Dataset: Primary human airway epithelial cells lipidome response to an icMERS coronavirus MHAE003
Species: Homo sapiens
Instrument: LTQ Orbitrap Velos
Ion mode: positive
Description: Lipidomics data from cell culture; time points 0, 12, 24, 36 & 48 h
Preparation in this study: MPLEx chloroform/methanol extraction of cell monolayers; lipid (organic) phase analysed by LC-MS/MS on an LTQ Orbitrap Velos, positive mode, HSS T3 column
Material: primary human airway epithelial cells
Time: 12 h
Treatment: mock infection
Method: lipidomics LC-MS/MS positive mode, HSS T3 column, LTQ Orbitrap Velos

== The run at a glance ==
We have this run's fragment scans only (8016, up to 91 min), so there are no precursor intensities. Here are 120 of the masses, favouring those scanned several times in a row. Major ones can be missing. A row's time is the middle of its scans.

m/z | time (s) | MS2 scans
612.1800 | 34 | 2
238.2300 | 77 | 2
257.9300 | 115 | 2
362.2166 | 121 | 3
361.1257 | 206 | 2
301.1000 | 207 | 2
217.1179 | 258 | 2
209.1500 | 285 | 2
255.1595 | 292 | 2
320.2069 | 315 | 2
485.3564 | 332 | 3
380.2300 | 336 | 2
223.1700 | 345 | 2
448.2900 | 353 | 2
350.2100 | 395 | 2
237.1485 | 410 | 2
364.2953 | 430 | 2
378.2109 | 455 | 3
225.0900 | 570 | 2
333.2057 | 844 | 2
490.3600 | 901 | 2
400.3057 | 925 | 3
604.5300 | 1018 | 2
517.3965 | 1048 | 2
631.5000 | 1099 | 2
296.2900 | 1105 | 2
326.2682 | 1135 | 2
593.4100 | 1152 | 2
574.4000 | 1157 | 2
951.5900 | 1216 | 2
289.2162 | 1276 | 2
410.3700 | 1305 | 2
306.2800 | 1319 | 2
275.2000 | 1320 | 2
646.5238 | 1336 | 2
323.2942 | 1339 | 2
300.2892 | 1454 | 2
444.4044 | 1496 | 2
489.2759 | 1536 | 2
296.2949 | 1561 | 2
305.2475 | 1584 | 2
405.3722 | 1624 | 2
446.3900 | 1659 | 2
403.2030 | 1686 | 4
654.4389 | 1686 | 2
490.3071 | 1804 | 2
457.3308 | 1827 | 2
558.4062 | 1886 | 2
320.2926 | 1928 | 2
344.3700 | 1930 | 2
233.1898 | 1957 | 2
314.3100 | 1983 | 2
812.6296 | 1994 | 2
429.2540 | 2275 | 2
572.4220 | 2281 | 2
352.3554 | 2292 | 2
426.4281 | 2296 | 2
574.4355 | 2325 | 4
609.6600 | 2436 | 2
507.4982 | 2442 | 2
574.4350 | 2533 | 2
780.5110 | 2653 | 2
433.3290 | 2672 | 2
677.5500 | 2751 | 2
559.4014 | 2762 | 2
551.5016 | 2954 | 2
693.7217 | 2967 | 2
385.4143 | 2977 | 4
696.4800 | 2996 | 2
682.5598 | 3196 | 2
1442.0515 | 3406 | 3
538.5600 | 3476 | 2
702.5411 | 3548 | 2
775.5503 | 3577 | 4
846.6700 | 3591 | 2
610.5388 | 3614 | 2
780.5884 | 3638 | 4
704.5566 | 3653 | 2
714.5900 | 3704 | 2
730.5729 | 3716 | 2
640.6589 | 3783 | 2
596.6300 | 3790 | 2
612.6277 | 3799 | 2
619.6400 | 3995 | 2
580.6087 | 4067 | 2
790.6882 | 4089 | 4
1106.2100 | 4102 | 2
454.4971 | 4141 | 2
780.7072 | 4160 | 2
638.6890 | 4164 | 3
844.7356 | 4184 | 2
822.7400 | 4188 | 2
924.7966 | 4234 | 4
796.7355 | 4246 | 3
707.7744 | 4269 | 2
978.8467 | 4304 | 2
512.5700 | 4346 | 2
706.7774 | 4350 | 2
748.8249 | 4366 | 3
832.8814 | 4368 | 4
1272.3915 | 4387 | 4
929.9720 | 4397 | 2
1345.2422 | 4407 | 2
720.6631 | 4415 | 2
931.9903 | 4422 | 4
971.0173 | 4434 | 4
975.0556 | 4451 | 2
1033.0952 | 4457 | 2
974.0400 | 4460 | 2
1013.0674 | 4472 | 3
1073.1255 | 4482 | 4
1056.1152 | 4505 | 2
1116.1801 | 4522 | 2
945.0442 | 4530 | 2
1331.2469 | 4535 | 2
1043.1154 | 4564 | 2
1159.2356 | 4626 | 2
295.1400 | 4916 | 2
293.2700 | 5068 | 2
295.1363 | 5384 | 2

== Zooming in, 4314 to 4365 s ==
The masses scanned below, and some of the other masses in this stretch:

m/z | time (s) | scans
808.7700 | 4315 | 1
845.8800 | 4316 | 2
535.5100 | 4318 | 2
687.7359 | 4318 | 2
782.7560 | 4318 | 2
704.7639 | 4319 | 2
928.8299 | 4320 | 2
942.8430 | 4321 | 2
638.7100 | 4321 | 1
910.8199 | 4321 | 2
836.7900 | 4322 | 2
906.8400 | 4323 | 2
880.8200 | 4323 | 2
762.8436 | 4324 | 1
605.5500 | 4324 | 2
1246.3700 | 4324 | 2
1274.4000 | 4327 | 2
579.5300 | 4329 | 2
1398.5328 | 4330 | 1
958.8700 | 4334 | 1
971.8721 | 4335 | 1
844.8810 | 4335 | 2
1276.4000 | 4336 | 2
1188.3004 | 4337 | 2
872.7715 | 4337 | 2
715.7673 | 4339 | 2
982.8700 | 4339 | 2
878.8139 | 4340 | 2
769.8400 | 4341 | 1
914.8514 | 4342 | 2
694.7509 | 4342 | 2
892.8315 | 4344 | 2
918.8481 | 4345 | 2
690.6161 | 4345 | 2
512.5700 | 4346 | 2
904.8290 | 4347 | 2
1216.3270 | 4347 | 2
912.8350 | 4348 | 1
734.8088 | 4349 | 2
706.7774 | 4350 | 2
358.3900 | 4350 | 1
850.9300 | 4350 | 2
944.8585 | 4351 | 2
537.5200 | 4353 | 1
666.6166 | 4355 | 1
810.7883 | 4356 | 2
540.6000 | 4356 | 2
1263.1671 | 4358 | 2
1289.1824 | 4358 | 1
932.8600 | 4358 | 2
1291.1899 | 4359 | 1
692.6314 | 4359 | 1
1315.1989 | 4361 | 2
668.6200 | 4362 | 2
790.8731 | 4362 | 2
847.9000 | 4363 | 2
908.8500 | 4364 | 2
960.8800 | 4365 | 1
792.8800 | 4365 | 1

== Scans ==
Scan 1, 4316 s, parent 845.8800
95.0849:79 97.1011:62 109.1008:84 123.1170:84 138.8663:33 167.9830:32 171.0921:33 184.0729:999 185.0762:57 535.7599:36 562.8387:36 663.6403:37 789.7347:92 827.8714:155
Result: Losses from the precursor: H2O to 827.8714. Small ions: 123.1170 C9H15+, 109.1008 C8H13+, 97.1011 C7H13+, 95.0849 C7H11+.

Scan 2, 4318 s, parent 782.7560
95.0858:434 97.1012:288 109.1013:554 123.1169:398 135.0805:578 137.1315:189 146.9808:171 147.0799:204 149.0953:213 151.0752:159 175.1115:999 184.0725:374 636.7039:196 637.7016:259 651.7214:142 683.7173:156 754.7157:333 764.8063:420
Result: Losses from the precursor: C6H10O4 to 636.7039. Small ions: 123.1169 C9H15+, 109.1013 C8H13+, 97.1012 C7H13+, 95.0858 C7H11+.

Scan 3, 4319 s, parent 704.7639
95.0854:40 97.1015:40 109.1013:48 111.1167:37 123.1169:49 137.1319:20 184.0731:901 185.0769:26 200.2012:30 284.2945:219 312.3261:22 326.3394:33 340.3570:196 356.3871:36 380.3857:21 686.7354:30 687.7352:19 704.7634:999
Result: Small ions: 123.1169 C9H15+, 109.1013 C8H13+.

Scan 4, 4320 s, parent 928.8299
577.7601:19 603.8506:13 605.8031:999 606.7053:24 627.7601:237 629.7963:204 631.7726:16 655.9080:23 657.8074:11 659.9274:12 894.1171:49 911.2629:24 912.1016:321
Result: Tentative composition C59H110NO6+.

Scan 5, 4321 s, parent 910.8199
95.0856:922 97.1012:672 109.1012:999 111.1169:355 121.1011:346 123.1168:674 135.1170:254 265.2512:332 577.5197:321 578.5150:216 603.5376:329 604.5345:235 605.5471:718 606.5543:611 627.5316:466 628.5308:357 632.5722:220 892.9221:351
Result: Tentative composition C59H108NO5+. The call may need more than this one scan. Confidence 0.51.
Assigned peaks: 632.5722: C41H76O4+•; 628.5308: C40H70NO4+; 627.5316: C41H71O4+; 605.5471: C39H73O4+; 603.5376: C39H71O4+; 578.5150: C36H68NO4+; 577.5197: C37H69O4+; 265.2512: C18H33O+; 135.1170: C10H15+; 123.1168: C9H15+; 121.1011: C9H13+; 111.1169: C8H15+; 109.1012: C8H13+; 97.1012: C7H13+; 95.0856: C7H11+

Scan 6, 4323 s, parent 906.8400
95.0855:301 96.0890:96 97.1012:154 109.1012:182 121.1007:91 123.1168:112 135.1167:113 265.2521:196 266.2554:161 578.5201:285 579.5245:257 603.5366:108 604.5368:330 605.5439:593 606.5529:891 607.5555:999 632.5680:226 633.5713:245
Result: Tentative composition C57H112NO6+. A better scan would help confirm this.

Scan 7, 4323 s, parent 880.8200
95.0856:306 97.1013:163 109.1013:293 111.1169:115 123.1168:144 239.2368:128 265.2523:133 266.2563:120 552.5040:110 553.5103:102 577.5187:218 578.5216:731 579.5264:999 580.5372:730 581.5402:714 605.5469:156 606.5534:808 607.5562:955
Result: Small ions: 123.1168 C9H15+, 111.1169 C8H15+, 109.1013 C8H13+, 97.1013 C7H13+, 95.0856 C7H11+.

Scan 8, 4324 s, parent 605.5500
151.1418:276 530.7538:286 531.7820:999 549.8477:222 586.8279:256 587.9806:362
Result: Ion formula C39H73O4+; adduct and structure open. A better scan would help confirm this.

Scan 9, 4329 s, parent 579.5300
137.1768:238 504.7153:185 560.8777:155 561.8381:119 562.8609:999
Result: Reads as inorganic or metal-containing ion. Confidence 0.80.

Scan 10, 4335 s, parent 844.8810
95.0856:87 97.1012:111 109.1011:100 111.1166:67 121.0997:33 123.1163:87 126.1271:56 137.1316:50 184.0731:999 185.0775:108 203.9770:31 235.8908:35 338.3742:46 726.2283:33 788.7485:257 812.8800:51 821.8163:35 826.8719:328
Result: Losses from the precursor: H2O to 826.8719. Small ions: 126.1271 C8H16N+, 123.1163 C9H15+, 111.1166 C8H15+, 109.1011 C8H13+, 97.1012 C7H13+, 95.0856 C7H11+.

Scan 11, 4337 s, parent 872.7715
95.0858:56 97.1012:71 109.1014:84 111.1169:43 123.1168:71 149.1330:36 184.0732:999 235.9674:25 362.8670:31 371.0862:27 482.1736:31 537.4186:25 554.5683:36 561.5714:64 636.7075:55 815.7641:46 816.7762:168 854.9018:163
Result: Small ions: 123.1168 C9H15+, 109.1014 C8H13+, 97.1012 C7H13+, 95.0858 C7H11+.

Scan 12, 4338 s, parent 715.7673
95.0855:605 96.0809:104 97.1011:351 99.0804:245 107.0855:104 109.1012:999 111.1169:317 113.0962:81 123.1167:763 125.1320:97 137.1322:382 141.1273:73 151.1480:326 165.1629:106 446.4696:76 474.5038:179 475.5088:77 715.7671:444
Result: Small ions: 151.1480 C11H19+, 137.1322 C10H17+, 125.1320 C9H17+, 123.1167 C9H15+, 111.1169 C8H15+, 109.1012 C8H13+, 107.0855 C8H11+, 97.1011 C7H13+, 96.0809 C6H10N+, 95.0855 C7H11+.

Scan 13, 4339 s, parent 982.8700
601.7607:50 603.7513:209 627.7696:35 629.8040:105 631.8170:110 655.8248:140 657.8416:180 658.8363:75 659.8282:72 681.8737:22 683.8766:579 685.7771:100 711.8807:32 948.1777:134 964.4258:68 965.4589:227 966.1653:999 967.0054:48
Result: Ion formula C63H116NO6+; adduct and structure open. A better scan would help confirm this.

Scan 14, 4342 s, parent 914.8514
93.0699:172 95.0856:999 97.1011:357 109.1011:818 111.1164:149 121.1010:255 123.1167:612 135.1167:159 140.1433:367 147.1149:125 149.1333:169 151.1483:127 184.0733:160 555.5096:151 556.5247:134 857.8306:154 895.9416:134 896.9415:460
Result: Tentative composition C59H112NO5+. Confidence 0.54.
Assigned peaks: 857.8306: C57H109O4+ (loss of C2H3NO); 556.5247: C38H68O2+•; 555.5096: C38H67O2+; 151.1483: C11H19+; 149.1333: C11H17+; 140.1433: C9H18N+; 135.1167: C10H15+; 123.1167: C9H15+; 121.1010: C9H13+; 111.1164: C8H15+; 109.1011: C8H13+; 97.1011: C7H13+; 95.0856: C7H11+; 93.0699: C7H9+

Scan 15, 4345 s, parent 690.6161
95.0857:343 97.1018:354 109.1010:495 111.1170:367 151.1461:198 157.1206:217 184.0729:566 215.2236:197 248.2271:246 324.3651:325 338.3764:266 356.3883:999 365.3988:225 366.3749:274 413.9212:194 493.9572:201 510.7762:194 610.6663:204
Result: Small ions: 111.1170 C8H15+, 109.1010 C8H13+, 97.1018 C7H13+, 95.0857 C7H11+.

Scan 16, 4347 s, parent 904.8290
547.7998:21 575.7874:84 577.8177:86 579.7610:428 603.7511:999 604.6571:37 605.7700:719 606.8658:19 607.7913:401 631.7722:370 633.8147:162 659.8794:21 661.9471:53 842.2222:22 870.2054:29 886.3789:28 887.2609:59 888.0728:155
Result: Tentative composition C57H110NO6+. A better scan would help confirm this.

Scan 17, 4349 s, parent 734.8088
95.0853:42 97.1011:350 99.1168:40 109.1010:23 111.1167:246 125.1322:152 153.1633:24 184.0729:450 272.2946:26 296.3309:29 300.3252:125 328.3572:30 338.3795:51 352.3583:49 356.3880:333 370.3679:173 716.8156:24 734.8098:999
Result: Small ions: 153.1633 C11H21+, 125.1322 C9H17+, 111.1167 C8H15+, 109.1010 C8H13+, 99.1168 C7H15+, 97.1011 C7H13+, 95.0853 C7H11+.

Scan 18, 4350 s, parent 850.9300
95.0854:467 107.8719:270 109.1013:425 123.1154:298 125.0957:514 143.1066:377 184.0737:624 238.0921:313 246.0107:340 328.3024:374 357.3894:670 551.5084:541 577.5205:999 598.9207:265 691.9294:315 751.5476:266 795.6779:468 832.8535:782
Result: Small ions: 109.1013 C8H13+, 95.0854 C7H11+.

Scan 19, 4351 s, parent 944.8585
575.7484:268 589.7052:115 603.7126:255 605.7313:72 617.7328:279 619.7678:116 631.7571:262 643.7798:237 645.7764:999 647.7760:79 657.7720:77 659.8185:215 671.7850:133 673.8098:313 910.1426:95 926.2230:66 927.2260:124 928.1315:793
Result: Tentative composition C60H114NO6+. A better scan would help confirm this.

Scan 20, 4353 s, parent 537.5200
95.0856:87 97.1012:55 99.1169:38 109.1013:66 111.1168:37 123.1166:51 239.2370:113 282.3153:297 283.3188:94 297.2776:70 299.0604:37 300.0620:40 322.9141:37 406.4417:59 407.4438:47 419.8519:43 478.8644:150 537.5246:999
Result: Small ions: 123.1166 C9H15+, 111.1168 C8H15+, 109.1013 C8H13+, 99.1169 C7H15+, 97.1012 C7H13+, 95.0856 C7H11+.

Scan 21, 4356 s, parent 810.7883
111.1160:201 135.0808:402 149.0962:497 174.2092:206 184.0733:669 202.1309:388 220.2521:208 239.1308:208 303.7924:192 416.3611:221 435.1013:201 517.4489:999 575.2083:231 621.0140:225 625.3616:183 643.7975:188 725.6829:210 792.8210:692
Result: Small ions: 135.0808 C9H11O+, 111.1160 C8H15+.

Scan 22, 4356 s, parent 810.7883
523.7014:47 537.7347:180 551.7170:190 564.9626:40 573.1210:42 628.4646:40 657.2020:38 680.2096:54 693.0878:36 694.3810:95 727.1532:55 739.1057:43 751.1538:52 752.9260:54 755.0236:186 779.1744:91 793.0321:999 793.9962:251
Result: Tentative composition C51H104NO5+. A better scan would help confirm this.

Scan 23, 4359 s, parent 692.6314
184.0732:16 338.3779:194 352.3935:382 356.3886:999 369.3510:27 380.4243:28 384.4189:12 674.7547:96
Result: Ion formula C47H82NO2+; adduct and structure open. Confidence 0.92. Class: Steroids and steroid derivatives. A better scan would help confirm this.
Assigned peaks: 356.3886: C23H50NO+; 352.3935: C24H50N+; 338.3779: C23H48N+

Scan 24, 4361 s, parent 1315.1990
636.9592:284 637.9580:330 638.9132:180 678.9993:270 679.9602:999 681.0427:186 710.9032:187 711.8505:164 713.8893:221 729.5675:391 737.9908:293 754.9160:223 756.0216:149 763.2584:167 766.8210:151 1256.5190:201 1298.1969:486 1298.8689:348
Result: Tentative composition C90H156NO4+. This ion alone may not settle the call. Some main peaks are unassigned, so the spectrum may be mixed.

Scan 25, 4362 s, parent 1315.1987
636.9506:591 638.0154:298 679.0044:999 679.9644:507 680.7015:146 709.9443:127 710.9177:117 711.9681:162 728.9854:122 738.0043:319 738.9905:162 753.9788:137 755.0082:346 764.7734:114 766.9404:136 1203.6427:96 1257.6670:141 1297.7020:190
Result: Tentative composition C90H156NO4+. This ion alone may not settle the call. Some main peaks are unassigned, so the spectrum may be mixed.

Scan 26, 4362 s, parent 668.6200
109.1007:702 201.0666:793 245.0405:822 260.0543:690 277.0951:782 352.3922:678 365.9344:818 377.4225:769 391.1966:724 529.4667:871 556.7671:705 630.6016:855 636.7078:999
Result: Tentative composition C41H82NO5+. A better scan would help confirm this.

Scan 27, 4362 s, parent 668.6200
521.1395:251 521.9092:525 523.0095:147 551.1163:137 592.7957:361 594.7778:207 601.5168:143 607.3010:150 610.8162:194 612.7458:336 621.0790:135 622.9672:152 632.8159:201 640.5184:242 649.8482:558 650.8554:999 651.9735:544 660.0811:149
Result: Tentative composition C41H82NO5+. A better scan would help confirm this.

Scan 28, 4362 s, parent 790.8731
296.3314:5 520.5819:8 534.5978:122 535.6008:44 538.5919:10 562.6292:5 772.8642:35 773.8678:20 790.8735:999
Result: [M+H]+ of C54H111NO; a weak lead is N,N-dioctadecyloctadecan-1-amine oxide, CCCCCCCCCCCCCCCCCC[N+]([O-])(CCCCCCCCCCCCCCCCCC)CCCCCCCCCCCCCCCCCC or something close to it. Confidence 0.60.
Assigned peaks: 790.8735: C54H112NO+ (precursor); 772.8642: C54H110N+ (loss of H2O); 562.6292: C39H80N+; 538.5919: C36H76NO+; 534.5978: C37H76N+; 520.5819: C36H74N+; 296.3314: C20H42N+

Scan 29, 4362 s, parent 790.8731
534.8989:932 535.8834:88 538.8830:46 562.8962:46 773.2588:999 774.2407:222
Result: Tentative composition C54H112NO+. A better scan would help confirm this.

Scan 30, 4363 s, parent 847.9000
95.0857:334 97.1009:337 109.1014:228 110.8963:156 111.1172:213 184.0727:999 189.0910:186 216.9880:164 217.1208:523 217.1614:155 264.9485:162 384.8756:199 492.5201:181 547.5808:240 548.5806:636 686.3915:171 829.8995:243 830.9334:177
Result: Small ions: 111.1172 C8H15+, 109.1014 C8H13+, 97.1009 C7H13+, 95.0857 C7H11+.

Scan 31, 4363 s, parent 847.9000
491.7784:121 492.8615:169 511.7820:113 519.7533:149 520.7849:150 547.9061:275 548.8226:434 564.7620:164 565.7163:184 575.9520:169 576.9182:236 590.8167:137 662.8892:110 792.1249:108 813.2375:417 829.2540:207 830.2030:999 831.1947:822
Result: Tentative composition C57H116NO2+. The selected precursor is its M+1 isotope peak.

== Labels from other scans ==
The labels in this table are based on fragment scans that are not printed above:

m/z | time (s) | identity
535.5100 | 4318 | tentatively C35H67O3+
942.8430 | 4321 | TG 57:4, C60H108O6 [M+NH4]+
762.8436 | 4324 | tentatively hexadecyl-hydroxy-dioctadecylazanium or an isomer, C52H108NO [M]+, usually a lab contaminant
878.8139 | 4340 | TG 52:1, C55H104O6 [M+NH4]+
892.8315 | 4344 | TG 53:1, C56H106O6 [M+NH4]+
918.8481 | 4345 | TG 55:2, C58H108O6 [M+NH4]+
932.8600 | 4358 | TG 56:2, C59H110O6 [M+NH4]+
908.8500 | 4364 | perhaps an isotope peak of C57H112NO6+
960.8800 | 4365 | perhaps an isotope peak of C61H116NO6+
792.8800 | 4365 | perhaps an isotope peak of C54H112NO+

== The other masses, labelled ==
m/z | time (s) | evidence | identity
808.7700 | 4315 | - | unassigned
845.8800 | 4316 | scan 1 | unassigned
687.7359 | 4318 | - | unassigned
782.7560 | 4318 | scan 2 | unassigned
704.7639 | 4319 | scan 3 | unassigned
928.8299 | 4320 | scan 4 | tentatively C59H110NO6+
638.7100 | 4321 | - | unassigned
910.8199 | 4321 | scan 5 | tentatively C59H108NO5+
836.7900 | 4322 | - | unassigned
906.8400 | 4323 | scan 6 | tentatively C57H112NO6+
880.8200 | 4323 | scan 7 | unassigned
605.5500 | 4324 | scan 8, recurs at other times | probably C39H73O4+ (perhaps background, or a peak's tail)
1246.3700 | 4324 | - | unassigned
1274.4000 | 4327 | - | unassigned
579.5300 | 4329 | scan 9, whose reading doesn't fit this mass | unassigned
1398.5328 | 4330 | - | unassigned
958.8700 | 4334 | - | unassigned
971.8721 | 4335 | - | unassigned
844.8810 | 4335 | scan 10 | unassigned
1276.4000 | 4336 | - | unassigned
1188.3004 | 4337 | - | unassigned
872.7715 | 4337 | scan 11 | unassigned
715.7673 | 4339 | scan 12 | unassigned
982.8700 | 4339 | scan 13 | probably C63H116NO6+
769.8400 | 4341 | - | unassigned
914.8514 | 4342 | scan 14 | tentatively C59H112NO5+
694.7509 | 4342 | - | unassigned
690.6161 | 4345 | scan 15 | unassigned
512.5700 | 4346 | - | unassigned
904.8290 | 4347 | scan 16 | tentatively C57H110NO6+
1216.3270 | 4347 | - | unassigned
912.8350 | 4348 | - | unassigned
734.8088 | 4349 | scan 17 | unassigned
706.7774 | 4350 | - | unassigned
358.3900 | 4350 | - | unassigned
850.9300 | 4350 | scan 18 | unassigned
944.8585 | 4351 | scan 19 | tentatively C60H114NO6+
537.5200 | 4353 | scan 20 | unassigned
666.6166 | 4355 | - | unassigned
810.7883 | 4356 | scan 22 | tentatively C51H104NO5+
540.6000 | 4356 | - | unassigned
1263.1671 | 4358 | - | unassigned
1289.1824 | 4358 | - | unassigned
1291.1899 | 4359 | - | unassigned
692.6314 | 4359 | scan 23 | probably C47H82NO2+
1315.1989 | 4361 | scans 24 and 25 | tentatively C90H156NO4+ (the spectrum may be mixed)
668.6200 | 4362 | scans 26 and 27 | tentatively C41H82NO5+
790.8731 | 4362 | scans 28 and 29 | tentatively N,N-dioctadecyloctadecan-1-amine oxide or an isomer, C54H111NO [M+H]+, usually a lab contaminant
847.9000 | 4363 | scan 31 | perhaps an isotope peak of C57H116NO2+